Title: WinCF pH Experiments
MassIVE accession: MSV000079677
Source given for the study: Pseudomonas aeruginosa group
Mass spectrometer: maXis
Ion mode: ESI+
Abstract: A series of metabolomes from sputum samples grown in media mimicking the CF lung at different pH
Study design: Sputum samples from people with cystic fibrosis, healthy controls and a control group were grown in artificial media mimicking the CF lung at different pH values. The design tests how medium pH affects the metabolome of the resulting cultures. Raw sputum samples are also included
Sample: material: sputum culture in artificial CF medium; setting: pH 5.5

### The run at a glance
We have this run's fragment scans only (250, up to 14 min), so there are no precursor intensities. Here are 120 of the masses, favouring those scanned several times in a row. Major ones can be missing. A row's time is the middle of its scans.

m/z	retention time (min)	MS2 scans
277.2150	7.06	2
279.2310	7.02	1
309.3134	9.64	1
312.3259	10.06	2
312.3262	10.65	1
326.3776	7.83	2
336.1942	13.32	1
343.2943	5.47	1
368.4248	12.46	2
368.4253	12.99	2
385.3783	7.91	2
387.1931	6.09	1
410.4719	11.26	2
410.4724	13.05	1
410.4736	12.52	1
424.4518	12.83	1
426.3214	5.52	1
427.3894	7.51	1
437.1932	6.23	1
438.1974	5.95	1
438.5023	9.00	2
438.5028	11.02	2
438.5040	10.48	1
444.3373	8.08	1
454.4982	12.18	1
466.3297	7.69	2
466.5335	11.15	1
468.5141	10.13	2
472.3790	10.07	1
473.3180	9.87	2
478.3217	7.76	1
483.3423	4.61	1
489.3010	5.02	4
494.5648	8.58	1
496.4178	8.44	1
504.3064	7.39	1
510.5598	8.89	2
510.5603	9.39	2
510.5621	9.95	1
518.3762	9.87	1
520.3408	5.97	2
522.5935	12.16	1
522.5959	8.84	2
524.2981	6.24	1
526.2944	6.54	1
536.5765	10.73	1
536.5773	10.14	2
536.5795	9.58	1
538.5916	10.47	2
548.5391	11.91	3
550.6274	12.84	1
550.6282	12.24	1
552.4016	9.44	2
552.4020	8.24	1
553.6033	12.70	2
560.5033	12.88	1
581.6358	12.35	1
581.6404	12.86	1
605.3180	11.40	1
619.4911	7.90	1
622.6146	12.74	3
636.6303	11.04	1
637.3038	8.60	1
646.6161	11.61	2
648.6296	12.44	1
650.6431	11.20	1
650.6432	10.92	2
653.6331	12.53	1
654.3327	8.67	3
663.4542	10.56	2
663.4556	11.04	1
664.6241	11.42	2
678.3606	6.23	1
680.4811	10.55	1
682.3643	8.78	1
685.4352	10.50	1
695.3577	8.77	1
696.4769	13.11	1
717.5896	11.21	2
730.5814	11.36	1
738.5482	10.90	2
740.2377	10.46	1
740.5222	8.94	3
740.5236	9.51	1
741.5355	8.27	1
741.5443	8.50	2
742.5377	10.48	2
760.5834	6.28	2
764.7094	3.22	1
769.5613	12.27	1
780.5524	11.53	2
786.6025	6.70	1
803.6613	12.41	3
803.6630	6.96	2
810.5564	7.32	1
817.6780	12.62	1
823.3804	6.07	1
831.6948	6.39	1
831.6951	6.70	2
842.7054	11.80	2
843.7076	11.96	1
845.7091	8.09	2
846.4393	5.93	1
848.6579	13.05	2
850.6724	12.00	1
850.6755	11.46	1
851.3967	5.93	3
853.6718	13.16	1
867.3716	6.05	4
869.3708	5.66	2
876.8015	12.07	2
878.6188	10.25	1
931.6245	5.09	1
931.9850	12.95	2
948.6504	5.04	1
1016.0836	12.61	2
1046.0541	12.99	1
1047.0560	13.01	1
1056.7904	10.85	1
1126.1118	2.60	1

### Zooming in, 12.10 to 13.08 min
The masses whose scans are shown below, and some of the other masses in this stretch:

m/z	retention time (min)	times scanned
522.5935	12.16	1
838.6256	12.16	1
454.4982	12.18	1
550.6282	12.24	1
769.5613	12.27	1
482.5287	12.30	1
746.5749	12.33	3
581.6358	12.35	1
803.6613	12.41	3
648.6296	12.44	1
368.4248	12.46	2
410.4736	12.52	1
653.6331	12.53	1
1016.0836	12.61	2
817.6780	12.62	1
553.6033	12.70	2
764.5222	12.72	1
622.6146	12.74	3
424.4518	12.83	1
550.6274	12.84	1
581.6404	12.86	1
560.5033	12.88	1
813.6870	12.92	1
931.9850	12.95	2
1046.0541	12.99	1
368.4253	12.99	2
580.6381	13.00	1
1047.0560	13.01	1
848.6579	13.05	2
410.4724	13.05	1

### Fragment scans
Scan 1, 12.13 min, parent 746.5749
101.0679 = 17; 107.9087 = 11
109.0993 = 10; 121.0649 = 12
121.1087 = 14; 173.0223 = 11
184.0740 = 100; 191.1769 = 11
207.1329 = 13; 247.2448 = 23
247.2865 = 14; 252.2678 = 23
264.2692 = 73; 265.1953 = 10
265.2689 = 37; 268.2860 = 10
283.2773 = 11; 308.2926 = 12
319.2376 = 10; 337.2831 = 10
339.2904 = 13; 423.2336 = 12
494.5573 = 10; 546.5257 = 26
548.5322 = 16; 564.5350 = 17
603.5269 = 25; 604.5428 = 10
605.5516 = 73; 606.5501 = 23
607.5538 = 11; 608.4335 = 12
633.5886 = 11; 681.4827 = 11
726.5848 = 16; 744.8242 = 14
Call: Ion formula probably C41H81NO8P+. A better scan would help confirm this. Confidence 0.71.
Fragment ions: 605.5516: C39H73O4+ | 604.5428: C35H75NO4P+ | 564.5350: C36H70NO3+ | 546.5257: C36H68NO2+ | 339.2904: C21H39O3+ | 319.2376: C17H36O3P+ | 308.2926: C20H38NO+ | 265.1953: C20H25+ | 264.2692: C18H34N+ | 252.2678: C17H34N+ | 121.0649: C8H9O+

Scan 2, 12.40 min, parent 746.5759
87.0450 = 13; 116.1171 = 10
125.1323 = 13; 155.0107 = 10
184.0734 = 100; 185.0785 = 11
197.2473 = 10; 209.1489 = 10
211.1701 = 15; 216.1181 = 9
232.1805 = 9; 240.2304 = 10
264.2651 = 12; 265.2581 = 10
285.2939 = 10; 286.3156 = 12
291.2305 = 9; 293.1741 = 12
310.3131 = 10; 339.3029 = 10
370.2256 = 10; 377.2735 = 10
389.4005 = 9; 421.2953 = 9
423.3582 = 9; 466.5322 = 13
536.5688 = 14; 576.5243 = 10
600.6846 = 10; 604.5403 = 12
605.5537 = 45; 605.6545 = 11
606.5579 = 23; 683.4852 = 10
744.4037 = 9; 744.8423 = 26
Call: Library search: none. Formula: undetermined. Precursor loses C2H8NO4P to 605.5537. By mass alone: 125.1323 C9H17+, 116.1171 C5H14N3+.

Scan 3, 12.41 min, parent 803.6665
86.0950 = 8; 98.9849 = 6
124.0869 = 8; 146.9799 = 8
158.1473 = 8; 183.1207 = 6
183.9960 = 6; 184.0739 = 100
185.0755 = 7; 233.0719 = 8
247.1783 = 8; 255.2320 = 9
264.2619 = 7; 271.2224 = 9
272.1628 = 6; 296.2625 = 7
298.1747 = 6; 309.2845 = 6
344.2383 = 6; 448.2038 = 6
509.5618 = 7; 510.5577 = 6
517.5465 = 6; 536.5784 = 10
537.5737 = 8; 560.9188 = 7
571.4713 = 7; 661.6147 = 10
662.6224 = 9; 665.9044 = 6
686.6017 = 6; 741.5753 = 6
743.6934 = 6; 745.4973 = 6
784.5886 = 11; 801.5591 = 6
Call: Ion formula probably C45H92N2O7P+.
Fragment ions: 662.6224: C39H85NO4P+ | 537.5737: C35H73N2O+ | 536.5784: C36H74NO+ | 517.5465: C35H69N2+ | 510.5577: C34H72NO+ | 509.5618: C35H73O+ | 344.2383: C25H30N+ | 255.2320: C16H31O2+ | 98.9849: H4O4P+

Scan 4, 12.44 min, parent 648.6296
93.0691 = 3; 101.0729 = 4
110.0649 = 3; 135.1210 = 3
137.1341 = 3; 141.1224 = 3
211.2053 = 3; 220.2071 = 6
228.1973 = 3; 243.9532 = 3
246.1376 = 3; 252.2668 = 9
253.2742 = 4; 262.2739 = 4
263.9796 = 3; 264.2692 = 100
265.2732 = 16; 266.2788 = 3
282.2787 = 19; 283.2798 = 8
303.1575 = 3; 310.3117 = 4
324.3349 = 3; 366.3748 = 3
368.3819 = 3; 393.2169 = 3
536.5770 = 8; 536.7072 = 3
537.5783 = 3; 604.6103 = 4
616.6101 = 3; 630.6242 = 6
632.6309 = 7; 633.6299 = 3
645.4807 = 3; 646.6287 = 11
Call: ceramide; Cer 18:1;O2/24:1; C42H81NO3; [M+H]+. Double-bond positions are not determined.
Fragment ions: 536.5770: C36H74NO+ | 282.2787: C18H36NO+ | 264.2692: C18H34N+ | 252.2668: C17H34N+ | 220.2071: C15H26N+

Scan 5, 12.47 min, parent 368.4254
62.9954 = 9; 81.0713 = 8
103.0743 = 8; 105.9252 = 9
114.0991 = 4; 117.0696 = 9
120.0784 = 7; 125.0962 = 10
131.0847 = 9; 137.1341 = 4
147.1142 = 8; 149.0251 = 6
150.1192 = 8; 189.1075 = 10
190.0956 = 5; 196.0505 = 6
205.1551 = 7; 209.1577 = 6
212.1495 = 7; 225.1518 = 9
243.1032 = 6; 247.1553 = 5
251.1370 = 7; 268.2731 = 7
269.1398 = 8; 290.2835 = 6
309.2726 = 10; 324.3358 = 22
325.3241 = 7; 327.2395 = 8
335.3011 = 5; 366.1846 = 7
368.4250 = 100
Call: Ion formula probably C25H54N+.

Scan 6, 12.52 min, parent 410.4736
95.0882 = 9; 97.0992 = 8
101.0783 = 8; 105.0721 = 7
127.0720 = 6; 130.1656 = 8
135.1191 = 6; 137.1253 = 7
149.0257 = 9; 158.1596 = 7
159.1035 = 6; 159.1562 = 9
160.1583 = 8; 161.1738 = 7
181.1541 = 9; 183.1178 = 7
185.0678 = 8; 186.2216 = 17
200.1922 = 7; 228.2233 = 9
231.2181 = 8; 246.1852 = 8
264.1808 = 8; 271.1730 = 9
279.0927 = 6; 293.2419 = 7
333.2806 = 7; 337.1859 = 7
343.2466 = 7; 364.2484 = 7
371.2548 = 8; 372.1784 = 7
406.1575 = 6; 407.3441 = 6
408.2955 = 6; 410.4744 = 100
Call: Ion formula probably C28H60N+. A better scan would help confirm this.

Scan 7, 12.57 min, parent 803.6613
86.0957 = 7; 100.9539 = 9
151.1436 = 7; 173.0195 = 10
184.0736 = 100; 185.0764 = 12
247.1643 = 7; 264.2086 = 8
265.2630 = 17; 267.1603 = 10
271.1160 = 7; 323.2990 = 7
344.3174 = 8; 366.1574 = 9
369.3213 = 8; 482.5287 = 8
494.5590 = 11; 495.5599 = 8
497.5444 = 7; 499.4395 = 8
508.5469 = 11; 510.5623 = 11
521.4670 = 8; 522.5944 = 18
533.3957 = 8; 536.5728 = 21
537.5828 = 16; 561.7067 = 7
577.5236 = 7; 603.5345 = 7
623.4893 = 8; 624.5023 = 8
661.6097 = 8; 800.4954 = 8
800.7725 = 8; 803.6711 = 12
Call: Ion formula probably C45H92N2O7P+.
Fragment ions: 803.6711: C45H92N2O7P+ (precursor) | 536.5728: C36H74NO+ | 533.3957: C29H58O6P+ | 522.5944: C36H76N+ | 510.5623: C34H72NO+ | 508.5469: C34H70NO+ | 495.5599: C33H71N2+ | 482.5287: C32H68NO+ | 344.3174: C20H42NO3+ | 265.2630: C17H33N2+ | 247.1643: C11H23N2O4+ | 86.0957: C5H12N+

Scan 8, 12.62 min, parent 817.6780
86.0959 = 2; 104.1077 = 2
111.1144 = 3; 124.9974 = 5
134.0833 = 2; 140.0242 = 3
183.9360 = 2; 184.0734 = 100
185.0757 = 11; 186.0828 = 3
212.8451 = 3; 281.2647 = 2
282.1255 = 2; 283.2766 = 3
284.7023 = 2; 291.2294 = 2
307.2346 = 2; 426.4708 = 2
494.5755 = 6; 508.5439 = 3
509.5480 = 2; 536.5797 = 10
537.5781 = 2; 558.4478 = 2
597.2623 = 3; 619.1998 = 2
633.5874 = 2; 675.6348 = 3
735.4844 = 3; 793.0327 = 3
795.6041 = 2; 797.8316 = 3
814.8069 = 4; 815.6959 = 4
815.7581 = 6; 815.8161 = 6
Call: Ion C46H94N2O7P+, likely [M+H]+ of C46H93N2O7P; structure open. Confidence 0.72.
Fragment ions: 124.9974: C4HN2O3+

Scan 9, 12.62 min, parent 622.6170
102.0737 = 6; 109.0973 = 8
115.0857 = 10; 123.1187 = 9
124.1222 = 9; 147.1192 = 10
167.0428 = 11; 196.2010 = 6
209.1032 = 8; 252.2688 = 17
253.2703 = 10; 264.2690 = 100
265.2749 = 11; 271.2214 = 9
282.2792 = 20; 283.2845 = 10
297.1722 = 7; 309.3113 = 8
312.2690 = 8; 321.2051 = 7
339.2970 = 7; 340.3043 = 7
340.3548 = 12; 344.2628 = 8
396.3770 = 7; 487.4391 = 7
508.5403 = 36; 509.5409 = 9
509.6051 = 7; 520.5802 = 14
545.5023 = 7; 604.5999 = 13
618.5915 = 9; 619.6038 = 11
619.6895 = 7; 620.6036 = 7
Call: A weak lead: Cer 40:1;O2, C40H79NO3, [M+H]+. A better scan would help confirm this. Confidence 0.68.
Fragment ions: 604.5999: C40H78NO2+ (H2O lost) | 520.5802: C36H74N+ | 340.3548: C22H46NO+ | 282.2792: C18H36NO+ | 264.2690: C18H34N+ | 252.2688: C17H34N+

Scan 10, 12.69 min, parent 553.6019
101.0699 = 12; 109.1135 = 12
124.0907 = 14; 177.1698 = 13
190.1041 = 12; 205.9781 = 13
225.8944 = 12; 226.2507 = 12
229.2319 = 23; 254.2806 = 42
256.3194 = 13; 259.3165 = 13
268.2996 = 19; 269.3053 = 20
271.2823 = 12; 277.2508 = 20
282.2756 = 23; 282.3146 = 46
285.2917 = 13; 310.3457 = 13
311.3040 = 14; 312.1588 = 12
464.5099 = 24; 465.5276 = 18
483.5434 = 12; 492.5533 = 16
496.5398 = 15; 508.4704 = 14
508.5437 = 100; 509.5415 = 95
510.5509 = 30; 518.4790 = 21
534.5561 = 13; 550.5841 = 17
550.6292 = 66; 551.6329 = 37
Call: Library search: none. Formula: undetermined. Precursor loses C2H7N to 508.5437. By mass alone: 101.0699 C4H9N2O+.

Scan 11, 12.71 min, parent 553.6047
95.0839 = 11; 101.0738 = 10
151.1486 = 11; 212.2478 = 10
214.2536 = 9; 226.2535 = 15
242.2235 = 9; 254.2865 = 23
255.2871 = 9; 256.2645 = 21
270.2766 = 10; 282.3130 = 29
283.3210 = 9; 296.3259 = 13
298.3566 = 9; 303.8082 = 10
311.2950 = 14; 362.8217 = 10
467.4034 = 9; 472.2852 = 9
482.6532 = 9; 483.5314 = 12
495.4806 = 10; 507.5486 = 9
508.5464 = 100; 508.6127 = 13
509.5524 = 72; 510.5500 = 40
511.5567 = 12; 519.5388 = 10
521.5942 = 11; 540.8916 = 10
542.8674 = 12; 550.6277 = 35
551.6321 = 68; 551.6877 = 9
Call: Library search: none. Formula: undetermined. Precursor loses C3H6 to 511.5567, C2H7N to 508.5464. By mass alone: 151.1486 C11H19+.

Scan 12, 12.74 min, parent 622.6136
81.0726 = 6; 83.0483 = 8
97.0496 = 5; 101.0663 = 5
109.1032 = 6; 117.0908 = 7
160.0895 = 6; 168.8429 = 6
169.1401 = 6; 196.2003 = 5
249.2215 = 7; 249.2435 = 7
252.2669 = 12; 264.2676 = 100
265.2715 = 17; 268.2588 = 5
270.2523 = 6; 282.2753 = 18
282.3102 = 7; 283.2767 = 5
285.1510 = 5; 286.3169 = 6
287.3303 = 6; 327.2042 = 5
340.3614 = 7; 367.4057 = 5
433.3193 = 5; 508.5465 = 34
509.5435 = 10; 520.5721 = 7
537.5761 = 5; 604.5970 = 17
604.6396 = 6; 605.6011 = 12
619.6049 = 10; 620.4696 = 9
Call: Ion C40H80NO3+, likely [M+H]+ of C40H79NO3; structure open. Confidence 0.81.
Fragment ions: 508.5465: C34H70NO+ | 264.2676: C18H34N+ | 252.2669: C17H34N+ | 249.2215: C17H29O+ | 117.0908: C6H13O2+ | 83.0483: C5H7O+

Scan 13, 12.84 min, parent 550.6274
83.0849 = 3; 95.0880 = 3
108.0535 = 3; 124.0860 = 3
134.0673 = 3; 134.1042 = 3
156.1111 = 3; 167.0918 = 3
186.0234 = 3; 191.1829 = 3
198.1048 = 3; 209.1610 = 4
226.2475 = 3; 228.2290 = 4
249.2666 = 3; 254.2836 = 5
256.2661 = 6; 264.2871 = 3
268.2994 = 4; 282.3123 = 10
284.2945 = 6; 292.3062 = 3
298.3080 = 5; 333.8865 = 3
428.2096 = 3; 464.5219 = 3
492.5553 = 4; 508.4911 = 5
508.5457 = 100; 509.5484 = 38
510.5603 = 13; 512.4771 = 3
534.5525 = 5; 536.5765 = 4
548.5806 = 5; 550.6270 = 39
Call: Ion formula probably C38H80N+. Some main peaks are unassigned, so the spectrum may be mixed.

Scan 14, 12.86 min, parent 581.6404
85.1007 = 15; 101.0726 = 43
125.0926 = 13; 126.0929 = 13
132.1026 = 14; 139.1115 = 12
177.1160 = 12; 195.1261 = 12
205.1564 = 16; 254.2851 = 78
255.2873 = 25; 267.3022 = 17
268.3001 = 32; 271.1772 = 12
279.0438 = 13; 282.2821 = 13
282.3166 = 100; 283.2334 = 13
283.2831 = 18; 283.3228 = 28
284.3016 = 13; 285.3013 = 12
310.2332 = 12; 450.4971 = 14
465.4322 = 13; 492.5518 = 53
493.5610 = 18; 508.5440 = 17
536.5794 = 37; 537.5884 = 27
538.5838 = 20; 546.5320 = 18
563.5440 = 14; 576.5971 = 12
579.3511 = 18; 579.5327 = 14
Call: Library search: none. Formula: undetermined. Precursor loses C2H7N to 536.5794. By mass alone: 132.1026 C6H14NO2+, 85.1007 C6H13+.

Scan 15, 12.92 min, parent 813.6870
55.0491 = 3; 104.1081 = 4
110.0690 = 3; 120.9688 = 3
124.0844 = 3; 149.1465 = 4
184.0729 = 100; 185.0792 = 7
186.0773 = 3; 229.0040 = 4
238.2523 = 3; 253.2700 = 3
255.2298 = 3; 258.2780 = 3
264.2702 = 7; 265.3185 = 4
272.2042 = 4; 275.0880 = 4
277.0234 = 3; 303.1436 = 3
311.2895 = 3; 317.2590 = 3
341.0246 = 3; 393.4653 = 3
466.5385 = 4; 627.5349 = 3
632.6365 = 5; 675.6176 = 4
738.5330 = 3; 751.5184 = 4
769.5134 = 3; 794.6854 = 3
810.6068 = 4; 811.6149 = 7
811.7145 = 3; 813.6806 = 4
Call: [M+H]+ of SM 42:2;O2, C47H93N2O6P (rule-based lipid annotation).
Fragment ions: 813.6806: C47H94N2O6P+ (precursor) | 632.6365: C42H82NO2+

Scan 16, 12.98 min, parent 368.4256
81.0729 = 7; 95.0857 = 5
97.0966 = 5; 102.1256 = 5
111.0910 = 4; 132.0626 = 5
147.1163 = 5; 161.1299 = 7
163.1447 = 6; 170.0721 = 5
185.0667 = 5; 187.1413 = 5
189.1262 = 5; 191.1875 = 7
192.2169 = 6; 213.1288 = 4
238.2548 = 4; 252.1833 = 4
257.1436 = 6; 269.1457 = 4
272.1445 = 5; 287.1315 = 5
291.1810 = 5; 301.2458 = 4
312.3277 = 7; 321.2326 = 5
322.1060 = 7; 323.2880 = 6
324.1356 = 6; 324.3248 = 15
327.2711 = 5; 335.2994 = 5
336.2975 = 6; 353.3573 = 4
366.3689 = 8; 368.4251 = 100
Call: Ion formula probably C25H54N+. A better scan would help confirm this.

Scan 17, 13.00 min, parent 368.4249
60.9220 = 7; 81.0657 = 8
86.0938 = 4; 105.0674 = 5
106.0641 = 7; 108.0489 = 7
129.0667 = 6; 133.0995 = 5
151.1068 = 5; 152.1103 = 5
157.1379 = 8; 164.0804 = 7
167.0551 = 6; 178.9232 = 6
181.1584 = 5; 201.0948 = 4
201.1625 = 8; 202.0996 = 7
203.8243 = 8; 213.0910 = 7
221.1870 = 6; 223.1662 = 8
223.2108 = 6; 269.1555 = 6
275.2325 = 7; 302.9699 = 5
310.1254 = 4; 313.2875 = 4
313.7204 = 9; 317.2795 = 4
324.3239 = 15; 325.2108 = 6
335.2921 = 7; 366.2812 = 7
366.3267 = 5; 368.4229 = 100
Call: Ion formula probably C25H54N+.

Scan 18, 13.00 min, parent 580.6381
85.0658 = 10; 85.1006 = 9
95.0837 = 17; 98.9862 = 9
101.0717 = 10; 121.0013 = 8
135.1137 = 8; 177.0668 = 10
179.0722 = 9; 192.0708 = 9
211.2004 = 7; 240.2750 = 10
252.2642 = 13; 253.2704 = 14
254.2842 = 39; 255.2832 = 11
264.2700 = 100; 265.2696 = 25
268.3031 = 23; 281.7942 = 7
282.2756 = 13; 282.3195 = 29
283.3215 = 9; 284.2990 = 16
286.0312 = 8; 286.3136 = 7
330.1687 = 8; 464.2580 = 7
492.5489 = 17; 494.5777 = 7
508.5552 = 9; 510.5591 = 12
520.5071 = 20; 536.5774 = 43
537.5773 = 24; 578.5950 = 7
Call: Ion formula probably C39H82NO+.

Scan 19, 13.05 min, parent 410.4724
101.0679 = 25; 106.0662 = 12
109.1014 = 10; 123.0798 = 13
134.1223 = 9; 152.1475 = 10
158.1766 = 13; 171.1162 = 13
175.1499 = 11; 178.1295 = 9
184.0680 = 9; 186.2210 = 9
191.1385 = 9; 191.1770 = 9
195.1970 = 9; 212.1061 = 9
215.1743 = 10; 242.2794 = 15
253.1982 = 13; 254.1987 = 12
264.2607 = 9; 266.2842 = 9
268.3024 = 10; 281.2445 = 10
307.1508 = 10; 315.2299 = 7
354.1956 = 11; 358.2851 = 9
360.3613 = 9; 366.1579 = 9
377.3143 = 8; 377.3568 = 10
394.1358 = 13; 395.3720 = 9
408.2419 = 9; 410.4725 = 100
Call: Ion formula probably C28H60N+. A better scan would help confirm this.

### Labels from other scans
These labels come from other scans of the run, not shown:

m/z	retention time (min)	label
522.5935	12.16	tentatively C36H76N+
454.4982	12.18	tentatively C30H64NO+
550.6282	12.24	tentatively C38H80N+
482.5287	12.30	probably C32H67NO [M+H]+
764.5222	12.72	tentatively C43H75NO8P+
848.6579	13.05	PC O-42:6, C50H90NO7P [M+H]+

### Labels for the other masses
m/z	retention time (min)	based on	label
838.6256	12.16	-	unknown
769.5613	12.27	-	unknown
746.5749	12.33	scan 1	tentatively C41H81NO8P+
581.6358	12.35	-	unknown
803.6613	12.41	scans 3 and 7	tentatively C45H92N2O7P+
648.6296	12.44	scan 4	Cer 18:1;O2/24:1, C42H81NO3 [M+H]+
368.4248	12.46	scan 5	tentatively C25H54N+
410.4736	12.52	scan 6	tentatively C28H60N+
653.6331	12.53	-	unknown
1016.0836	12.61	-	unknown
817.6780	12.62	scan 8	probably C46H93N2O7P [M+H]+
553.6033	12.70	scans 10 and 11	unknown
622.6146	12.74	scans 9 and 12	tentatively Cer 40:1;O2, C40H79NO3 [M+H]+
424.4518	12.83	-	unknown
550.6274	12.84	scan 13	tentatively C38H80N+ (the spectrum may be mixed)
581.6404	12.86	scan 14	unknown
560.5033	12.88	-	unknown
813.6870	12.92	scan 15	SM 42:2;O2, C47H93N2O6P [M+H]+
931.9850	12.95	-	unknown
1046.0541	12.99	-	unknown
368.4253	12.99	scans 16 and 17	tentatively C25H54N+
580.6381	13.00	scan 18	tentatively C39H82NO+
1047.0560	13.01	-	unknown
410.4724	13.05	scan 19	tentatively C28H60N+